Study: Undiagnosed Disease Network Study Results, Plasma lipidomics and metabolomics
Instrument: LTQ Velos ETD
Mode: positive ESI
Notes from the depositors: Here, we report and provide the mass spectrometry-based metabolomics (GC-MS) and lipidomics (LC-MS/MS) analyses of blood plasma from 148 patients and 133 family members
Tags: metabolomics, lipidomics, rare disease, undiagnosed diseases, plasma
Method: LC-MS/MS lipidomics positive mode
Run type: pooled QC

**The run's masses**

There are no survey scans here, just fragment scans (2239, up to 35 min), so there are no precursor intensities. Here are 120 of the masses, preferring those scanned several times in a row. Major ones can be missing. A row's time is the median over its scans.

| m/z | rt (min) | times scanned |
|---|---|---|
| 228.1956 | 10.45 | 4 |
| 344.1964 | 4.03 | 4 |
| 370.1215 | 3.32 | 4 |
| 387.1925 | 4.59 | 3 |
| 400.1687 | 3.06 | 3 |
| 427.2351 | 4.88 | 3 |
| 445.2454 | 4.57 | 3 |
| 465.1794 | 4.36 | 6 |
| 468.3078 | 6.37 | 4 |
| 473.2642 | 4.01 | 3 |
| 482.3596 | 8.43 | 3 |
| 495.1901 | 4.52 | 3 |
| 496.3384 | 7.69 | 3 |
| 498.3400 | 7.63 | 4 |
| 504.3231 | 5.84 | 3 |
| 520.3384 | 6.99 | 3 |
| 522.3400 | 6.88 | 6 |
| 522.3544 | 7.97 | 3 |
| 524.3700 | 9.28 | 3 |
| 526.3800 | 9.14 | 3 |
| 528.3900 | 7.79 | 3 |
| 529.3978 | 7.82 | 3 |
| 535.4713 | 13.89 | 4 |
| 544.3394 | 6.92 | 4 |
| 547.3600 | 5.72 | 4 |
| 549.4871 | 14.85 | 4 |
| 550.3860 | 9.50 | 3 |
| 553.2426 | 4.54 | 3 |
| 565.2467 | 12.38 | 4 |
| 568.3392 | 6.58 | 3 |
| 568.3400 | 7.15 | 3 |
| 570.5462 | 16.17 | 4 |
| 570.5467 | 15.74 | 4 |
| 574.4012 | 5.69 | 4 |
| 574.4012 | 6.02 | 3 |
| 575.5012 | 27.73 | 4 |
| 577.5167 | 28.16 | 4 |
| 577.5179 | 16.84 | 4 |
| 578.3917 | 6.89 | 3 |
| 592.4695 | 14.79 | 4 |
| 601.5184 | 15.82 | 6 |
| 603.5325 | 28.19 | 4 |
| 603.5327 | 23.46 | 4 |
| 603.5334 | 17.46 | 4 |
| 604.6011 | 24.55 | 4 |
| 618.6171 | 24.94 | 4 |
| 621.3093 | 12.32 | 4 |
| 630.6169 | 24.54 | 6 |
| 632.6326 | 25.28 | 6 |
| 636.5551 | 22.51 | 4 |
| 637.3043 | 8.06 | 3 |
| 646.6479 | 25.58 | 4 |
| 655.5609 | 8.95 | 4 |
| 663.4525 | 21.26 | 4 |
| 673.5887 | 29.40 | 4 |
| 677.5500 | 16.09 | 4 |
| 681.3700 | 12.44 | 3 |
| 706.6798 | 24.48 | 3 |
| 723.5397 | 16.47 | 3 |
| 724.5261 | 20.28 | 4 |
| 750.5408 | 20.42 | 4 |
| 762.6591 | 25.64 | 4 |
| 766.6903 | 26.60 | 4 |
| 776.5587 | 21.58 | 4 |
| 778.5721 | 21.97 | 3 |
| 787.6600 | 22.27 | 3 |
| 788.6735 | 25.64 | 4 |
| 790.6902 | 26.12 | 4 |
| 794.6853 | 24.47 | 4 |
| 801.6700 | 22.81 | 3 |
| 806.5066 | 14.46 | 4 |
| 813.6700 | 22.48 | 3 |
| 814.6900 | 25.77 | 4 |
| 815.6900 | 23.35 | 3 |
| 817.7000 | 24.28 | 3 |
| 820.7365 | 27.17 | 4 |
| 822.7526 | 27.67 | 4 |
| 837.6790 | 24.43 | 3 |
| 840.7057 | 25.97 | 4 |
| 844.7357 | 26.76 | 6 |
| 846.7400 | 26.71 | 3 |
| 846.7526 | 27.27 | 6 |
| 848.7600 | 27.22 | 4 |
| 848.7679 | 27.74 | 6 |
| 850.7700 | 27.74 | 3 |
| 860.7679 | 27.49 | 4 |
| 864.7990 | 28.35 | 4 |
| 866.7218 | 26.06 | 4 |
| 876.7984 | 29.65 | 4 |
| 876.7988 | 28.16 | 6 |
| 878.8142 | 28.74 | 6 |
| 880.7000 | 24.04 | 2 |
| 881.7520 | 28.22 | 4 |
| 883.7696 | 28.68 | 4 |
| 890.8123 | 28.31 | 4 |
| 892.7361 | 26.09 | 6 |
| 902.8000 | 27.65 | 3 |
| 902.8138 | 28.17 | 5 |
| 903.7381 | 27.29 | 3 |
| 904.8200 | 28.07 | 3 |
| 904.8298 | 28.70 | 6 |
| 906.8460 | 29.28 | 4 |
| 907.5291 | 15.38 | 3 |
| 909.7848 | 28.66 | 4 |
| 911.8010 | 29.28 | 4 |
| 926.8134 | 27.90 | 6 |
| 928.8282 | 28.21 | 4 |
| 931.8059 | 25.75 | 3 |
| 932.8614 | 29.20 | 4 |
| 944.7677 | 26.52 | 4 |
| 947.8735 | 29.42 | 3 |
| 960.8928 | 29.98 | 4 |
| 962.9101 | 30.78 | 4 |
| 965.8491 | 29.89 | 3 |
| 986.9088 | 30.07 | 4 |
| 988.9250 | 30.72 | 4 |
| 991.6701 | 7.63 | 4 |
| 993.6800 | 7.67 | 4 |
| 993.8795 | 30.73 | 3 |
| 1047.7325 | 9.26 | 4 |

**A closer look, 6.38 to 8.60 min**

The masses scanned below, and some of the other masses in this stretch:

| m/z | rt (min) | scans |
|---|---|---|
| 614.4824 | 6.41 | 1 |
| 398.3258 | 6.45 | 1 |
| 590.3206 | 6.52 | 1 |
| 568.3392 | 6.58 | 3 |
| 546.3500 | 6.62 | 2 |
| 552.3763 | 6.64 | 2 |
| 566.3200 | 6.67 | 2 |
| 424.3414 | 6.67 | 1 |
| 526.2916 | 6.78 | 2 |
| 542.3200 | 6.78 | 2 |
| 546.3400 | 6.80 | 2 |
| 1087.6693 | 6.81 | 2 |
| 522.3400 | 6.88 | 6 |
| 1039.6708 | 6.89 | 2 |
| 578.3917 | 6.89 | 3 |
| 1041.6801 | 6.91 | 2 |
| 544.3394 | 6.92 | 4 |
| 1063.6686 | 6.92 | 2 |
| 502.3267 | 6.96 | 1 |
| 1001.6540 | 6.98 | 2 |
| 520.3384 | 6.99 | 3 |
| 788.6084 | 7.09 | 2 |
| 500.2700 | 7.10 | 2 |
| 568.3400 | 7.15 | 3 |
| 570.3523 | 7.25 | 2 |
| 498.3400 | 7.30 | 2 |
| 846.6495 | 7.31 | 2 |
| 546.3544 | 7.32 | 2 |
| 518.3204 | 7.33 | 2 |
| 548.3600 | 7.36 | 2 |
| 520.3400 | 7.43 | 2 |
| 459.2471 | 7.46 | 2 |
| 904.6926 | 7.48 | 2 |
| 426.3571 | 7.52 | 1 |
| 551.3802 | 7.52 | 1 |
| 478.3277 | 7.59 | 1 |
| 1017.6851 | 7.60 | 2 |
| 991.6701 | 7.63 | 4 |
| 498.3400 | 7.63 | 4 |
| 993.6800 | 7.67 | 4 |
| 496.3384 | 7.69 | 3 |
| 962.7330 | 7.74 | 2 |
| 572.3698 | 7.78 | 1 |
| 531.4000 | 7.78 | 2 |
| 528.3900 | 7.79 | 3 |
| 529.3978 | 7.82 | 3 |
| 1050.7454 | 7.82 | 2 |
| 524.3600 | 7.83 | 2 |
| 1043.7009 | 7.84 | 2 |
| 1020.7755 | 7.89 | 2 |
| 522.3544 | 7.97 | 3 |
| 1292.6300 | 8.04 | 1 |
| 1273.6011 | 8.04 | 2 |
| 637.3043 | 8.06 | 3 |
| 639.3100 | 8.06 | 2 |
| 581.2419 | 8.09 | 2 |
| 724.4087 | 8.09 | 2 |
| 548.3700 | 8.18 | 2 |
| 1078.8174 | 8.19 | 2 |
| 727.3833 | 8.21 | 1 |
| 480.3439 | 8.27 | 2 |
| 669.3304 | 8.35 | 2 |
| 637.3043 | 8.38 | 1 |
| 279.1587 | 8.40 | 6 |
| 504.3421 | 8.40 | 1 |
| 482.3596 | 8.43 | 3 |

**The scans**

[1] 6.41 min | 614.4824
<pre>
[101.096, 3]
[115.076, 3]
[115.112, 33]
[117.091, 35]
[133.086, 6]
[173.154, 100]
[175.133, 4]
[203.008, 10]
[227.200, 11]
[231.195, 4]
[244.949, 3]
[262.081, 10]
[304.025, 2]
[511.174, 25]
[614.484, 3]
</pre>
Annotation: Ion formula probably C31H68NO10+. Estimated probability 0.51.
Peaks:
- 614.484: C31H68NO10+ (precursor)
- 231.195: C13H27O3+
- 227.200: C14H27O2+
- 173.154: C10H21O2+
- 133.086: C6H13O3+
- 117.091: C6H13O2+
- 115.112: C7H15O+

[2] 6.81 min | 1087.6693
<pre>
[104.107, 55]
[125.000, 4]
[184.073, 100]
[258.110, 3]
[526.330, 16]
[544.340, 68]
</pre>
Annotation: The ion is C56H101N2O14P2+. Estimated probability 0.95. Class: Glycerophospholipids.
Peaks:
- 184.073: C5H15NO4P+
- 104.107: C5H14NO+

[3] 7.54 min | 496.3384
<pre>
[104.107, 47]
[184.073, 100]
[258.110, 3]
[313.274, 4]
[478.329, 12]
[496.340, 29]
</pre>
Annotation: LPC 16:0, C24H50NO7P, [M+H]+; lysophosphatidylcholine by its class-specific fragments. The spectrum gives chain length, not branching or attachment site.
Peaks:
- 496.340: C24H51NO7P+ (precursor)
- 478.329: C24H49NO6P+ (loss of H2O)
- 313.274: C19H37O3+
- 184.073: C5H15NO4P+
- 104.107: C5H14NO+

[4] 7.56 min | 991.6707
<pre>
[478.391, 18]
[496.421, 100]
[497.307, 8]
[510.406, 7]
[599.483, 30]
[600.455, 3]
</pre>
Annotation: Comes out with scan 3, and together they fit one molecule, C24H50NO7P, as [M+H]+ there and [2M+H]+ here. So this ion is probably C48H101N2O14P2+.
Peaks:
- 510.406: C30H57NO3P+
- 478.391: C29H52NO4+

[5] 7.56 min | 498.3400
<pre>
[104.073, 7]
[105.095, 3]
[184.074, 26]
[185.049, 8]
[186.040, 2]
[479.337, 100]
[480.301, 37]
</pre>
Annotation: Ion formula probably C27H48NO7+. A better scan would help confirm this. Some main peaks are unassigned, so the spectrum may be mixed.

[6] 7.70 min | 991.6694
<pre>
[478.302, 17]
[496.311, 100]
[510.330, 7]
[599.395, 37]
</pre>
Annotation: Elutes with scan 3, and the two masses fit one molecule, C24H50NO7P, as [M+H]+ there and [2M+H]+ here. The ion is then C48H101N2O14P2+.
Peaks:
- 599.395: C28H61N2O7P2+
- 478.302: C23H44NO9+

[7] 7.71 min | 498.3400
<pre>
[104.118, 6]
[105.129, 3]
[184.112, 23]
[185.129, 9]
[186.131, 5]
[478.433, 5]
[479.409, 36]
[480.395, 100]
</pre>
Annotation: Ion formula probably C27H48NO7+. A better scan would help confirm this. Some main peaks are unassigned, so the spectrum may be mixed.

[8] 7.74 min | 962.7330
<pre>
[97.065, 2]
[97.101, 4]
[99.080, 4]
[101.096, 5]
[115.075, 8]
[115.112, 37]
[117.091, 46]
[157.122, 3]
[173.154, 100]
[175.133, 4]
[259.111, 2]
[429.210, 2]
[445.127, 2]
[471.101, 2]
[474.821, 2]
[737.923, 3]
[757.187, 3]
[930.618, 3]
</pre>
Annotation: Ion formula probably C49H104NO16+. Estimated probability 0.50.
Possible structures for C49H100O16 [M+NH4]+ (probability):
- 13% CCCCOCC(C)OCC(C)OCC(C)OCC(C)OCC(C)OCC(C)OCC(C)OCC(C)OCC(C)OCC(C)OCC(C)OCC(C)OCC(C)OCC(C)OCC(C)O (in silico)
- 87% other
Peaks:
- 175.133: C9H19O3+
- 173.154: C10H21O2+
- 117.091: C6H13O2+
- 115.112: C7H15O+
- 115.075: C6H11O2+
- 101.096: C6H13O+

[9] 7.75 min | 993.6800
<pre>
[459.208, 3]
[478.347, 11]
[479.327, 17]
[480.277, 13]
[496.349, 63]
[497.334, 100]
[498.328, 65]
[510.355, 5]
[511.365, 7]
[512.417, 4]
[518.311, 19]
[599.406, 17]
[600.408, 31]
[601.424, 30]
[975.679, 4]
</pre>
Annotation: Ion formula probably C48H101N2O14P2+. The selected precursor is its M+2 isotope peak. Estimated probability 0.51.

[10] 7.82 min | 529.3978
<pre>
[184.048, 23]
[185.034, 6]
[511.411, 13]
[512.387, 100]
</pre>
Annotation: Ion formula probably C32H53N2O4+. A better scan would help confirm this. Some main peaks are unassigned, so the spectrum may be mixed.

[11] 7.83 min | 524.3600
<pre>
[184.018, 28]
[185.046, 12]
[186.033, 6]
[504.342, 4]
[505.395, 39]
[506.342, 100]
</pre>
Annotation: Ion formula probably C26H53NO7P+. The selected precursor is its M+2 isotope peak.

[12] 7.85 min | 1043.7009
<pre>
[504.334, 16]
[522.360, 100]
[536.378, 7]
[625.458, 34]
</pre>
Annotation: The ion is C52H105N2O14P2+. A better scan would help confirm this. Some main peaks are unassigned, so the spectrum may be mixed.

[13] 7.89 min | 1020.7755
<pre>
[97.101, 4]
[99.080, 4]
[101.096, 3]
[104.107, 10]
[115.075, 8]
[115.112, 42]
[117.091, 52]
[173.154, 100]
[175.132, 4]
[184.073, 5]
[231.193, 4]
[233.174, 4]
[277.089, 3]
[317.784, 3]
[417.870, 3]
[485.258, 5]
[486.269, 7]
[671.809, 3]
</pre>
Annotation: Ion formula probably C52H110NO17+. Estimated probability 0.64.
Possible structures for C52H106O17 [M+NH4]+ (probability):
- 48% CCCCOCC(C)OCC(C)OCC(C)OCC(C)OCC(C)OCC(C)OCC(C)OCC(C)OCC(C)OCC(C)OCC(C)OCC(C)OCC(C)OCC(C)OCC(C)OCC(C)O
- 52% other
Peaks:
- 486.269: C24H40NO9+
- 485.258: C21H41O12+
- 173.154: C10H21O2+
- 117.091: C6H13O2+
- 115.112: C7H15O+
- 115.075: C6H11O2+

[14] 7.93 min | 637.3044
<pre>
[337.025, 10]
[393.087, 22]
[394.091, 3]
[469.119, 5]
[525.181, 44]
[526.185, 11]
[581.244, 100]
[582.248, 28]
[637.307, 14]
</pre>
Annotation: Ion formula probably C33H51O8P2+. Estimated probability 0.58.
Possible structures for C33H50O8P2 [M+H]+ (probability):
- 47% CC(C)(C)c1ccc(OP2(=O)OCC3(CO2)COP(=O)(Oc2ccc(C(C)(C)C)cc2C(C)(C)C)OC3)c(C(C)(C)C)c1
- 53% other
Peaks:
- 637.307: C33H51O8P2+ (precursor)
- 581.244: C29H43O8P2+ (loss of C4H8)
- 525.181: C25H35O8P2+
- 469.119: C21H27O8P2+
- 393.087: C15H23O8P2+

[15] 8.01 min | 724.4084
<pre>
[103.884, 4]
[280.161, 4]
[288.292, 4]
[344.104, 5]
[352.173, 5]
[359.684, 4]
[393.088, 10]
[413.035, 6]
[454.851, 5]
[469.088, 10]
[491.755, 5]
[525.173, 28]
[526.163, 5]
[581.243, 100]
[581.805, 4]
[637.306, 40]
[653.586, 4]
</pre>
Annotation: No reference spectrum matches. Tentative formulas, best first: C34H62NO15+ 0.17.

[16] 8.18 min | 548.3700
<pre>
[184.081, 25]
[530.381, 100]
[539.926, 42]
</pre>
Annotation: Ion formula probably C28H55NO7P+. Some main peaks are unassigned, so the spectrum may be mixed.

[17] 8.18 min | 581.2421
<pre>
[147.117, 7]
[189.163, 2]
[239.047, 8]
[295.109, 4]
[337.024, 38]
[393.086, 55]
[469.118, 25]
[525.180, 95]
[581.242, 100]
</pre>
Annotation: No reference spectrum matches. No formula scored well. Neutral losses: C4H8 to 525.180. Small ions: 147.117 C11H15+.

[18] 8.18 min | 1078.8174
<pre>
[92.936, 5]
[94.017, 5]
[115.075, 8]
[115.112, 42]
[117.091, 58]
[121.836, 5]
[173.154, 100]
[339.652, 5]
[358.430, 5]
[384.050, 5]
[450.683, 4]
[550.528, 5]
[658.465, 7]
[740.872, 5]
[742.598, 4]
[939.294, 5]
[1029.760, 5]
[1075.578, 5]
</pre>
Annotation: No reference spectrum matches. No formula scored well. Small ions: 173.154 C10H21O2+, 117.091 C6H13O2+, 115.112 C7H15O+, 115.075 C6H11O2+.

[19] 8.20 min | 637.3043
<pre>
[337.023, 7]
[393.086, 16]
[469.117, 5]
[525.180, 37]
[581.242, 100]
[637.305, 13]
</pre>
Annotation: Ion formula probably C33H51O8P2+. Another ion of the same compound would help confirm this. Estimated probability 0.69.
Peaks:
- 637.305: C33H51O8P2+ (precursor)
- 581.242: C29H43O8P2+ (loss of C4H8)
- 525.180: C25H35O8P2+
- 469.117: C21H27O8P2+
- 393.086: C15H23O8P2+
- 337.023: C11H15O8P2+

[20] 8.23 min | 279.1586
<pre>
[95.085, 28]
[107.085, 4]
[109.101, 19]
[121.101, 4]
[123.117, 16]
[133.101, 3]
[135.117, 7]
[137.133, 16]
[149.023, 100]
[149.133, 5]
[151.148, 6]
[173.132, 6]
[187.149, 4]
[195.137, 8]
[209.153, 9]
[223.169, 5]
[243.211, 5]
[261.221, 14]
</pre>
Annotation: C16H23O4+; most likely C16H22O4 as [M+H]+. No structure assigned. Estimated probability 0.99. Class: Benzene and substituted derivatives.
Peaks:
- 223.169: C14H23O2+ (loss of C2O2)
- 209.153: C13H21O2+ (loss of C3H2O2)
- 195.137: C12H19O2+ (loss of C4H4O2)
- 173.132: C13H17+
- 151.148: C11H19+
- 149.133: C11H17+
- 149.023: C8H5O3+
- 137.133: C10H17+
- 135.117: C10H15+
- 123.117: C9H15+
- 121.101: C9H13+
- 109.101: C8H13+
- 107.085: C8H11+
- 95.085: C7H11+

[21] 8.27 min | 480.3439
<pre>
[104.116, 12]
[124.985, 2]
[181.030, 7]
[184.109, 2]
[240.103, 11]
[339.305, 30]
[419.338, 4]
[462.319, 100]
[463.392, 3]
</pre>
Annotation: Ion formula probably C24H51NO6P+. A better scan would help confirm this. Some main peaks are unassigned, so the spectrum may be mixed.

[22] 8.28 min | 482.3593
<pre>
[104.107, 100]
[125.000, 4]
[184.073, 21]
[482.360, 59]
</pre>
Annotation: Likely the lipid LPC O-16:0 (C24H52NO6P, [M+H]+). Estimated probability 0.84.
Peaks:
- 482.360: C24H53NO6P+ (precursor)
- 184.073: C5H15NO4P+
- 125.000: C2H6O4P+
- 104.107: C5H14NO+

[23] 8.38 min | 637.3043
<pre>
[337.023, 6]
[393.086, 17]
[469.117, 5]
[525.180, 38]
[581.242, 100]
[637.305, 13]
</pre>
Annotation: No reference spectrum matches. Tentative formulas, best first: C29H49O15+ 0.86; C27H50NaO15+ 0.09. If right, neutral C29H48O15, [M+H]+. Under C29H49O15+: peaks explained: 581.242 C25H41O15+, 525.180 C21H33O15+, 469.117 C17H25O15+, 393.086 C11H21O15+. Neutral losses: C4H8 to 581.242.

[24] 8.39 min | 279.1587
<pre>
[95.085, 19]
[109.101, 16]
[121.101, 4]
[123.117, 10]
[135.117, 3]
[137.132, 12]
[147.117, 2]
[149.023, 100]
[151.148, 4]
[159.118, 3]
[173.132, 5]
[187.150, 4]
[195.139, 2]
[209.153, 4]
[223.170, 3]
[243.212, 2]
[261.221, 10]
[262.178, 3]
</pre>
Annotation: C16H23O4+; most likely C16H22O4 as [M+H]+. No structure assigned. Estimated probability 0.99. Class: Benzene and substituted derivatives.
Peaks:
- 209.153: C13H21O2+ (loss of C3H2O2)
- 173.132: C13H17+
- 151.148: C11H19+
- 149.023: C8H5O3+
- 137.132: C10H17+
- 123.117: C9H15+
- 121.101: C9H13+
- 109.101: C8H13+
- 95.085: C7H11+

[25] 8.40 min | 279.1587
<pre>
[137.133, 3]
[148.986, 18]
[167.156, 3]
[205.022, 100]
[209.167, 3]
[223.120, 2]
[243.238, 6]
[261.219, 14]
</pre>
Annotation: The ion is C16H23O4+. A better scan would help confirm this. Some main peaks are unassigned, so the spectrum may be mixed.

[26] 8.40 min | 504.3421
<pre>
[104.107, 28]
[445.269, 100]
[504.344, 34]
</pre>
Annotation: Comes out with scan 22, and together they fit one molecule, C24H52NO6P, as [M+H]+ there and [M+Na]+ here. A weak lead: LPC O-16:0, C24H52NO6P, [M+Na]+. Estimated probability 0.63.
Peaks:
- 504.344: C24H52NNaO6P+ (precursor)
- 445.269: C21H43NaO6P+ (loss of C3H9N)
- 104.107: C5H14NO+

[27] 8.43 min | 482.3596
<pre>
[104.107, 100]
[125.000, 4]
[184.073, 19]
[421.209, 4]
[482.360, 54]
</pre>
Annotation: A weak lead: LPC O-16:0, C24H52NO6P, [M+H]+. A better scan would help confirm this. Estimated probability 0.64.
Peaks:
- 482.360: C24H53NO6P+ (precursor)
- 184.073: C5H15NO4P+
- 104.107: C5H14NO+

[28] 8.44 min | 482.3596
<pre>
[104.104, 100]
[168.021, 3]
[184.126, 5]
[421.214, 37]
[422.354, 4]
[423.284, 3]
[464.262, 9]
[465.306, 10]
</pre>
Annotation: The ion is C24H53NO6P+. A better scan would help confirm this. Some main peaks are unassigned, so the spectrum may be mixed.

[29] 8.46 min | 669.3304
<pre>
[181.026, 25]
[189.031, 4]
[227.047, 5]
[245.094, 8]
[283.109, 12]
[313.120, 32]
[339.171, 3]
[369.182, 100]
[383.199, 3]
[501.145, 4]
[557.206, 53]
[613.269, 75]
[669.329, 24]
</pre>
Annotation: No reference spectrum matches. Tentative formulas, best first: C34H55O9P2+ 0.13. Neutral losses: C4H8 to 613.269.

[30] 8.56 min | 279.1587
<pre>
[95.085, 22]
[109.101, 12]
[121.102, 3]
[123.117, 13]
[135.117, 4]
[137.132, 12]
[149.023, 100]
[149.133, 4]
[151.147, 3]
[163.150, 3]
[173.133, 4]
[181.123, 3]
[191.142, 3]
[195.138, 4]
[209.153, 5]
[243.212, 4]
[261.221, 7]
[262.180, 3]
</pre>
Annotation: C16H23O4+; most likely C16H22O4 as [M+H]+. No structure assigned. Estimated probability 0.94. Class: Benzene and substituted derivatives.
Peaks:
- 209.153: C13H21O2+ (loss of C3H2O2)
- 149.023: C8H5O3+
- 137.132: C10H17+
- 123.117: C9H15+
- 109.101: C8H13+
- 95.085: C7H11+

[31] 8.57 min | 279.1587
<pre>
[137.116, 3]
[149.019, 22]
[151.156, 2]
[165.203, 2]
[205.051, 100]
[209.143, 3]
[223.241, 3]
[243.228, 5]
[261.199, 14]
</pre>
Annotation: The ion is C16H23O4+. A better scan would help confirm this. Some main peaks are unassigned, so the spectrum may be mixed.

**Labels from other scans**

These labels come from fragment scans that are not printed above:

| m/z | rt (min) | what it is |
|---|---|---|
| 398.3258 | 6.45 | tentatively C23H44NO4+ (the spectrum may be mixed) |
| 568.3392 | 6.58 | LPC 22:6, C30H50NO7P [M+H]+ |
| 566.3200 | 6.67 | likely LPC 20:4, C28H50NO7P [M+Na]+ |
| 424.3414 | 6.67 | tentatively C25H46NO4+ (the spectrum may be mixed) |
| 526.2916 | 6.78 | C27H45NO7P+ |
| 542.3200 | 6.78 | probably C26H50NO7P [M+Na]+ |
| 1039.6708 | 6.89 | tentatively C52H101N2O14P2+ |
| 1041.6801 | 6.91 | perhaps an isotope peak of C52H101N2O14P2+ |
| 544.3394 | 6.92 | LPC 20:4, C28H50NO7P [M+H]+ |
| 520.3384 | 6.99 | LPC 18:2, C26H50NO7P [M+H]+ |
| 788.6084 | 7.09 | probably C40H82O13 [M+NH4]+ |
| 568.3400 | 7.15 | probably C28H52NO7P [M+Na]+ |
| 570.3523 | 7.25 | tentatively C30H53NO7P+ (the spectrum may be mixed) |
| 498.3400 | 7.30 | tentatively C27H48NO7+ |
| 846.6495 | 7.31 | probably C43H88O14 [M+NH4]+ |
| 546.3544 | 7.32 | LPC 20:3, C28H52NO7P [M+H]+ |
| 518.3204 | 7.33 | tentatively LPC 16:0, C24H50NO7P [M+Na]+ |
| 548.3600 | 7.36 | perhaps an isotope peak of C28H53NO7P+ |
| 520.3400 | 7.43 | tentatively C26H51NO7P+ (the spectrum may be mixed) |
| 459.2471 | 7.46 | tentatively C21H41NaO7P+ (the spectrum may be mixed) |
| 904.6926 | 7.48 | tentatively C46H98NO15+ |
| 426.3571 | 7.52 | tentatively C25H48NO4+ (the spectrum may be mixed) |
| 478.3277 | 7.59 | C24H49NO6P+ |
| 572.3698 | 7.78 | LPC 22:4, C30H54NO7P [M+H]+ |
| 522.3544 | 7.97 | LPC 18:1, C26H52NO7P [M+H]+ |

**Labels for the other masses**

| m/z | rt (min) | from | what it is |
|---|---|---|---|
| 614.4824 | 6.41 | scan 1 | tentatively C31H68NO10+ |
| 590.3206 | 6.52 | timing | probably [M+Na]+ of the molecule that gives 568.3392 (LPC 22:6) |
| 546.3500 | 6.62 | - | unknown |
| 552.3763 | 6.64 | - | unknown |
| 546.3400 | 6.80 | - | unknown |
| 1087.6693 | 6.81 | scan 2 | C56H101N2O14P2+ |
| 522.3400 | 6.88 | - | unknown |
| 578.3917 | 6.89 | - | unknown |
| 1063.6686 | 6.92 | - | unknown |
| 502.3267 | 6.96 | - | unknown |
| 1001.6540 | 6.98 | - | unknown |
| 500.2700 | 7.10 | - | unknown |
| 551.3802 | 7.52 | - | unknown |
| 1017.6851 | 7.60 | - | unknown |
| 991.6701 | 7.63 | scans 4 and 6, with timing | probably [2M+H]+ of the molecule that gives 496.3384 (LPC 16:0) |
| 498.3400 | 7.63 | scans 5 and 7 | tentatively C27H48NO7+ (the spectrum may be mixed) |
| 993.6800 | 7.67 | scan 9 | perhaps an isotope peak of C48H101N2O14P2+ |
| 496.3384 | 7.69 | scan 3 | LPC 16:0, C24H50NO7P [M+H]+ |
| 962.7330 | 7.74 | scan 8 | tentatively C49H104NO16+ |
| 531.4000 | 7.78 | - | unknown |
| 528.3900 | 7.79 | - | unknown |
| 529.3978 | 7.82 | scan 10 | tentatively C32H53N2O4+ (the spectrum may be mixed) |
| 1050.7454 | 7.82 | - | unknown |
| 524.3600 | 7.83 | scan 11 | perhaps an isotope peak of C26H53NO7P+ |
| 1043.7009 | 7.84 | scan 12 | probably C52H105N2O14P2+ (the spectrum may be mixed) |
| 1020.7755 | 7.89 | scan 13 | tentatively C52H110NO17+ |
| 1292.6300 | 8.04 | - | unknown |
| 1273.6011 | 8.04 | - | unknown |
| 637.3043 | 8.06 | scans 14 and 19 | tentatively C33H51O8P2+ |
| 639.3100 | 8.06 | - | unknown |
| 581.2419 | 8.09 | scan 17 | unknown |
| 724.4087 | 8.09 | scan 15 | unknown |
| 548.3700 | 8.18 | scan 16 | tentatively C28H55NO7P+ (the spectrum may be mixed) |
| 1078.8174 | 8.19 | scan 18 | unknown |
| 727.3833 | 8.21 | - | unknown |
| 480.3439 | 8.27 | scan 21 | tentatively C24H51NO6P+ (the spectrum may be mixed) |
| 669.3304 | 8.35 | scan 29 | unknown |
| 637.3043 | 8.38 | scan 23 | unknown |
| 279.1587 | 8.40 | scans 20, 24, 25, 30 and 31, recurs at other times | probably C16H22O4 [M+H]+ (perhaps background, or a peak's tail) |
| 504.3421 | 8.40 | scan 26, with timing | probably [M+Na]+ of the molecule that gives 482.3596 (likely LPC O-16:0) |
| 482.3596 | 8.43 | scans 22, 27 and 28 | likely LPC O-16:0, C24H52NO6P [M+H]+ |

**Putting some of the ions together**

- At 6.58 min, 2 masses probably come from one molecule, LPC 22:6 (C30H50NO7P): 568.3392 [M+H]+ and 590.3206 [M+Na]+.
- At 7.69 min, 2 masses probably come from one molecule, LPC 16:0 (C24H50NO7P): 496.3384 [M+H]+ and 991.6701 [2M+H]+.
- At 8.43 min, 2 masses probably come from one molecule, likely LPC O-16:0 (C24H52NO6P): 482.3596 [M+H]+ and 504.3421 [M+Na]+.